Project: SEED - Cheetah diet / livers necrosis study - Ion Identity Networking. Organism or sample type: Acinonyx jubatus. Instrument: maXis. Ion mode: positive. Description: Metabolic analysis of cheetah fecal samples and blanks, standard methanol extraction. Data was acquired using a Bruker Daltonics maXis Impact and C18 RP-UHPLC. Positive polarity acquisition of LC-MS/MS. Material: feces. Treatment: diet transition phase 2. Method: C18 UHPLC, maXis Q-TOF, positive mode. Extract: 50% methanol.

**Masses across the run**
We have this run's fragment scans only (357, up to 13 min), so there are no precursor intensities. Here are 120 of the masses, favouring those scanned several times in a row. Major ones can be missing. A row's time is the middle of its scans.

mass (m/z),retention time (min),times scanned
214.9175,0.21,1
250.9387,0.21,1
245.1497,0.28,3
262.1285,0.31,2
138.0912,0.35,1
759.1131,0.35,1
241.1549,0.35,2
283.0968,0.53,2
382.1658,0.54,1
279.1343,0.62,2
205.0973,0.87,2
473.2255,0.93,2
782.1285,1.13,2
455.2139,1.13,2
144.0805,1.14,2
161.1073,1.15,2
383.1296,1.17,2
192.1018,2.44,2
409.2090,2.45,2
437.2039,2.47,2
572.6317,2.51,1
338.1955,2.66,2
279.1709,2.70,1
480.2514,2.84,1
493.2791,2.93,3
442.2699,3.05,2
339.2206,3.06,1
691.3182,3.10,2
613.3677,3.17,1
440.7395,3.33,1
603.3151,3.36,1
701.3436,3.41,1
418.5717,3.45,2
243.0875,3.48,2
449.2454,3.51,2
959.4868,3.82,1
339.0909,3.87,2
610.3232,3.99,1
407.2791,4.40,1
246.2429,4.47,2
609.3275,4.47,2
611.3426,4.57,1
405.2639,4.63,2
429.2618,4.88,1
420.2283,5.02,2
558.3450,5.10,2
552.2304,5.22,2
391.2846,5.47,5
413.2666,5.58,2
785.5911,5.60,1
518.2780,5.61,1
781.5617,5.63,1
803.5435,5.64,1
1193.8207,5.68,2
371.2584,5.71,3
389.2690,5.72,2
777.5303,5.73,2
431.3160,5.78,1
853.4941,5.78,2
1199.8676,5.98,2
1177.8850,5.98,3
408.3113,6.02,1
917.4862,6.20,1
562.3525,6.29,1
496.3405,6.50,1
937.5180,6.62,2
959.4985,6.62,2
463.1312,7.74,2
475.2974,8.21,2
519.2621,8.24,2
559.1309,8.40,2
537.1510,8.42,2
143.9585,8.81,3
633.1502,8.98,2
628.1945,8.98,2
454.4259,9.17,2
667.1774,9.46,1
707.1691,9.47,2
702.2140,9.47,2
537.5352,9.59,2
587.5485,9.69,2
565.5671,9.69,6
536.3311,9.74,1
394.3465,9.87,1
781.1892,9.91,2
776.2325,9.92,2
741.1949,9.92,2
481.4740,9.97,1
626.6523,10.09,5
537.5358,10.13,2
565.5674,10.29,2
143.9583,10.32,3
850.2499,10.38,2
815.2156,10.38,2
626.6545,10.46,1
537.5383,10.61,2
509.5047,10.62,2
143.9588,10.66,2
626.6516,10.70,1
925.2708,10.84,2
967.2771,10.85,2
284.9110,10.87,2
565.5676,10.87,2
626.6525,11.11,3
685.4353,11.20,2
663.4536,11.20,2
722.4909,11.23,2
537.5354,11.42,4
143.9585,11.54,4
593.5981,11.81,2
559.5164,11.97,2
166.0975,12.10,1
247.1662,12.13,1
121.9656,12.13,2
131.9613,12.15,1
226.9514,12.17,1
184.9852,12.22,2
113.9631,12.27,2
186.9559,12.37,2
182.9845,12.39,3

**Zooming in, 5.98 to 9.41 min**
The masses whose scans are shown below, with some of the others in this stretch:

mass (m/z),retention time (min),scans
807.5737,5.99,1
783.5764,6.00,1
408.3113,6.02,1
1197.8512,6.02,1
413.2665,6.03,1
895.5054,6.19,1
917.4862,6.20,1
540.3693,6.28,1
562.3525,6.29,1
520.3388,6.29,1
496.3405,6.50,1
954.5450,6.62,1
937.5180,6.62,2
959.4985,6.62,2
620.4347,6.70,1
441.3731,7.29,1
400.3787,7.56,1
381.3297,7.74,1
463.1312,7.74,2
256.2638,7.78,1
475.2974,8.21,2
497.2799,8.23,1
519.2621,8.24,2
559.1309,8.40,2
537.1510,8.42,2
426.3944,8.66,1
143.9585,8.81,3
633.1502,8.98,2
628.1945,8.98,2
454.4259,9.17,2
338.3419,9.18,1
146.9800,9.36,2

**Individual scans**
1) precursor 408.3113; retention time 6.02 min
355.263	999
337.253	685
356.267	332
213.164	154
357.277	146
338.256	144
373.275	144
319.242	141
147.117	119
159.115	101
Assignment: Tentatively 7alpha-hydroxy-3-oxo-5beta-cholan-24-oate, CC(CCC(=O)O)C1CCC2C3C(O)CC4CC(=O)CCC4(C)C3CCC12C or a related isomer (C24H38O4, [M+NH4]+). Likely class: Steroids and steroid derivatives.
Chance of each structure for C24H38O4 [M+NH4]+:
- 7alpha-hydroxy-3-oxo-5beta-cholan-24-oate, CC(CCC(=O)O)C1CCC2C3C(O)CC4CC(=O)CCC4(C)C3CCC12C: 0.41
- 12alpha-hydroxy-3-oxo-5beta-cholan-24-oate, CC(CCC(=O)O)C1CCC2C3CCC4CC(=O)CCC4(C)C3CC(O)C12C: 0.24
- 3beta-Hydroxy-11-oxo-5beta-cholan-24-oic Acid, CC(CCC(=O)O)C1CCC2C3CCC4CC(O)CCC4(C)C3C(=O)CC12C: 0.06
- CC(CCC(=O)O)C1CCC2C3CC(=O)C4CC(O)CCC4(C)C3CCC12C: 0.05
- something else: 0.24

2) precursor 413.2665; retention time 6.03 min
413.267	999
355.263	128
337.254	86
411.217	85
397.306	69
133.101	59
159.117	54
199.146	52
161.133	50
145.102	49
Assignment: Elutes with scan 1, and together they fit one molecule, C24H38O4, as [M+NH4]+ there and [M+Na]+ here. So this ion is probably C24H38NaO4+.
Chance of each structure for C24H38O4 [M+Na]+:
- Apocholic acid, CC(CCC(=O)O)C1CCC2=C3CCC4CC(O)CCC4(C)C3CC(O)C21C: 0.08
- 3alpha,12beta-Dihydroxy-5beta-chol-6-en-24-oic Acid, CC(CCC(=O)O)C1CCC2C3C=CC4CC(O)CCC4(C)C3CC(O)C12C: 0.05
- 3beta,12alpha-Dihydroxychol-5-en-24-oic Acid, CC(CCC(=O)O)C1CCC2C3CC=C4CC(O)CCC4(C)C3CC(O)C12C: 0.04
- something else: 0.83

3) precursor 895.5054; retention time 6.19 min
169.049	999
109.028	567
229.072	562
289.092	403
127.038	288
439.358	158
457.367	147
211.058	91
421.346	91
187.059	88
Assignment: Ion C47H75O16+, likely [M+H]+ of C47H74O16; structure open. Likely class: Prenol lipids.

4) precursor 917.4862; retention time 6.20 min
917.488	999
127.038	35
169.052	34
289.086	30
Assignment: Comes out with scan 3, and together they fit one molecule, C47H74O16, as [M+H]+ there and [M+Na]+ here. The ion is then C47H74NaO16+.

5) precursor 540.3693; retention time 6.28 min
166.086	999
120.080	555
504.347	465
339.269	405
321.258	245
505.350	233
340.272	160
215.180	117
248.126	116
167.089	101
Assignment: Putatively Phe-DCA (C33H49NO5, [M+H]+): C(CC(=O)NC(Cc1ccccc1)C(=O)O)C(C)C1CCC2C3CCC4CC(O)CCC4(C)C3CC(O)C12C The spectrum does not separate it from Phenylalanine conjugated chenodeoxycholic acid (CC(CCC(=O)NC(Cc1ccccc1)C(=O)O)C1CCC2C3C(O)CC4CC(O)CCC4(C)C3CCC12C).

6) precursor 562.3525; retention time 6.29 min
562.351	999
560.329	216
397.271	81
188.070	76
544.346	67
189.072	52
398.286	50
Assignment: Appears at about the same time as scan 5, and together they fit one molecule, C33H49NO5, as [M+H]+ there and [M+Na]+ here. The ion is then C33H49NNaO5+.

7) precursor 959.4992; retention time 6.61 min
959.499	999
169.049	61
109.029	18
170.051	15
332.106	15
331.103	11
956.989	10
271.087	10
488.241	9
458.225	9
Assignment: Best ion formula, uncertain: C49H76NaO17+. A better scan would help confirm this.

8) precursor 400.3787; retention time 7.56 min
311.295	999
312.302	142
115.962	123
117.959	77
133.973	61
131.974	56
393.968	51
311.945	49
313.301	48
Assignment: Best ion formula, uncertain: C24H50NO3+.
Chance of each structure for C24H50NO3 [M]+:
- 2-hydroxyethyl-dimethyl-(2-octadecanoyloxyethyl)azanium, CCCCCCCCCCCCCCCCCC(=O)OCC[N+](C)(C)CCO: 0.42
- something else: 0.58

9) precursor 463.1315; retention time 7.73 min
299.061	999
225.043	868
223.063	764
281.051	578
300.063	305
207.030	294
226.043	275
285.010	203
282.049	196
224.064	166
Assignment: No formula scored well. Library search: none.

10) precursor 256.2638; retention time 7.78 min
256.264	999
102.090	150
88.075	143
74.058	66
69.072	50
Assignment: Peaks explained: 102.090 C5H12NO+, 88.075 C4H10NO+. Likely Palmitamide, CCCCCCCCCCCCCCCC(N)=O or a close isomer (C16H33NO, [M+H]+).
Chance of each structure for C16H33NO [M+H]+:
- Palmitamide, CCCCCCCCCCCCCCCC(N)=O: 0.44
- something else: 0.56

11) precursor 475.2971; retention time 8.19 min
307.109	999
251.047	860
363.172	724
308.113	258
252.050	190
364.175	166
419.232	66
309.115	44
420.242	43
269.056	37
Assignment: Ion C28H44O4P+, likely [M+H]+ of C28H43O4P; structure open. Likely class: Organic phosphoric acids and derivatives.

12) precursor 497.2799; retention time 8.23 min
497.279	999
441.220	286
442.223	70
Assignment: Comes out with scan 11, and the two masses fit one molecule, C28H43O4P, as [M+H]+ there and [M+Na]+ here. That would make the ion C28H43NaO4P+.

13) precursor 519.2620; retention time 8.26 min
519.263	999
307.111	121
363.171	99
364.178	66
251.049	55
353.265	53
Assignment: Comes out with scan 11, and the two masses fit one molecule, C28H43O4P, as [M+H]+ there and [M+2Na-H]+ here. From this scan alone: Ion C32H36N2NaO3+, likely [M+Na]+ of C32H36N2O3; structure open. Another ion of the same compound would help confirm this.

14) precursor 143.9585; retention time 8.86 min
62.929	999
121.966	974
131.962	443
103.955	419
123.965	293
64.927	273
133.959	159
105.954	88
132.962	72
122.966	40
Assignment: Reads as inorganic or metal-containing ion.

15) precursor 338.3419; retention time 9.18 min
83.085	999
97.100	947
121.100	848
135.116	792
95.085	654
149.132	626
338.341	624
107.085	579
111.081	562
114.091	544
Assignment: Ion C22H44NO+, likely [M+H]+ of C22H43NO; structure open. Likely class: Fatty Acyls.

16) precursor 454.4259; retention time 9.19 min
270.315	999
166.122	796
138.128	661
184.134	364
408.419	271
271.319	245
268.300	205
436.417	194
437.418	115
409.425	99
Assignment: Precursor loses CH2O2 to 408.419. Assigned ions: 270.315 C18H40N+, 166.122 C10H16NO+, 138.128 C9H16N+. Tentatively 10-(octadecylamino)-10-oxodecanoic acid, CCCCCCCCCCCCCCCCCCNC(=O)CCCCCCCCC(=O)O or a related isomer (C28H55NO3, [M+H]+). Likely class: Fatty Acyls.

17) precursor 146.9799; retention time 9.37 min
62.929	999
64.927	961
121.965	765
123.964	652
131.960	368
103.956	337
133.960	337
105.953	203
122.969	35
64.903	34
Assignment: Reads as inorganic or metal-containing ion.

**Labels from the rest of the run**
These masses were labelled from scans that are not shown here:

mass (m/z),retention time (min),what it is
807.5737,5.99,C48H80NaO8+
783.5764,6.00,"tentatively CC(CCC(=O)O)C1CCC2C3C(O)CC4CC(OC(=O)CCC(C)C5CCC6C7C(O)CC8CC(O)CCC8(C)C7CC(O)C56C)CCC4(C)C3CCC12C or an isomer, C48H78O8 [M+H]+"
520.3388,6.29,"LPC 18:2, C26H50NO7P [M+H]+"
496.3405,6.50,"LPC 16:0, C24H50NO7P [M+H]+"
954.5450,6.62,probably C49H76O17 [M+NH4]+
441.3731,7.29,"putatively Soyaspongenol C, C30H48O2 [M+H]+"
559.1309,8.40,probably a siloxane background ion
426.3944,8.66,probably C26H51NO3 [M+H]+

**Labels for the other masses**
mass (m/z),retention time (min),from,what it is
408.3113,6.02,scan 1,"tentatively 7alpha-hydroxy-3-oxo-5beta-cholan-24-oate or an isomer, C24H38O4 [M+NH4]+"
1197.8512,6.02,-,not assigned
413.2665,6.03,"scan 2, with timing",probably [M+Na]+ of the molecule that gives 408.3113 (tentatively 7alpha-hydroxy-3-oxo-5beta-cholan-24-oate or an isomer)
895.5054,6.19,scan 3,probably C47H74O16 [M+H]+
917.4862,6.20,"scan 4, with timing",probably [M+Na]+ of the molecule that gives 895.5054 (C47H74O16)
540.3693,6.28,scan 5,"putatively Phe-DCA or an isomer, C33H49NO5 [M+H]+"
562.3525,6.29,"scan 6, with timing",probably [M+Na]+ of the molecule that gives 540.3693 (putatively Phe-DCA or an isomer)
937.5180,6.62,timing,probably [M+H]+ of the molecule that gives 954.5450 (C49H76O17)
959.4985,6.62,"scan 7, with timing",probably [M+Na]+ of the molecule that gives 954.5450 (C49H76O17)
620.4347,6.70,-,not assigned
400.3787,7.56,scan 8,tentatively C24H50NO3+
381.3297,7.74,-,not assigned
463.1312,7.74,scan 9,not assigned
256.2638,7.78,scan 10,"likely Palmitamide or an isomer, C16H33NO [M+H]+, usually a lab contaminant"
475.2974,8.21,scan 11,probably C28H43O4P [M+H]+
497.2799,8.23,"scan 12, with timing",probably [M+Na]+ of the molecule that gives 475.2974 (C28H43O4P)
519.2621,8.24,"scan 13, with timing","probably C32H36N2O3 [M+Na]+, though it may just be [M+2Na-H]+ of the molecule that gives 475.2974 (C28H43O4P)"
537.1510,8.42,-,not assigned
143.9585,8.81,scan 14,probably an inorganic or metal-containing ion
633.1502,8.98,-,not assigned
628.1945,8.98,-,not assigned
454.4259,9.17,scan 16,"tentatively 10-(octadecylamino)-10-oxodecanoic acid or an isomer, C28H55NO3 [M+H]+, usually a lab contaminant"
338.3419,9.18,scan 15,probably C22H43NO [M+H]+
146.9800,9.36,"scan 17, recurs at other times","probably an inorganic or metal-containing ion (perhaps background, or a peak's tail)"

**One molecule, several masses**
- At 6.02 min, 2 masses probably come from one molecule, tentatively 7alpha-hydroxy-3-oxo-5beta-cholan-24-oate or an isomer (C24H38O4): 408.3113 [M+NH4]+ and 413.2665 [M+Na]+.
- At 6.19 min, 2 masses probably come from one molecule, C47H74O16: 895.5054 [M+H]+ and 917.4862 [M+Na]+.
- At 6.28 min, 2 masses probably come from one molecule, putatively Phe-DCA or an isomer (C33H49NO5): 540.3693 [M+H]+ and 562.3525 [M+Na]+.
- At 6.62 min, 3 masses probably come from one molecule, C49H76O17: 954.5450 [M+NH4]+, 937.5180 [M+H]+ and 959.4985 [M+Na]+.
- At 8.21 min, 2 masses probably come from one molecule, C28H43O4P: 475.2974 [M+H]+ and 497.2799 [M+Na]+.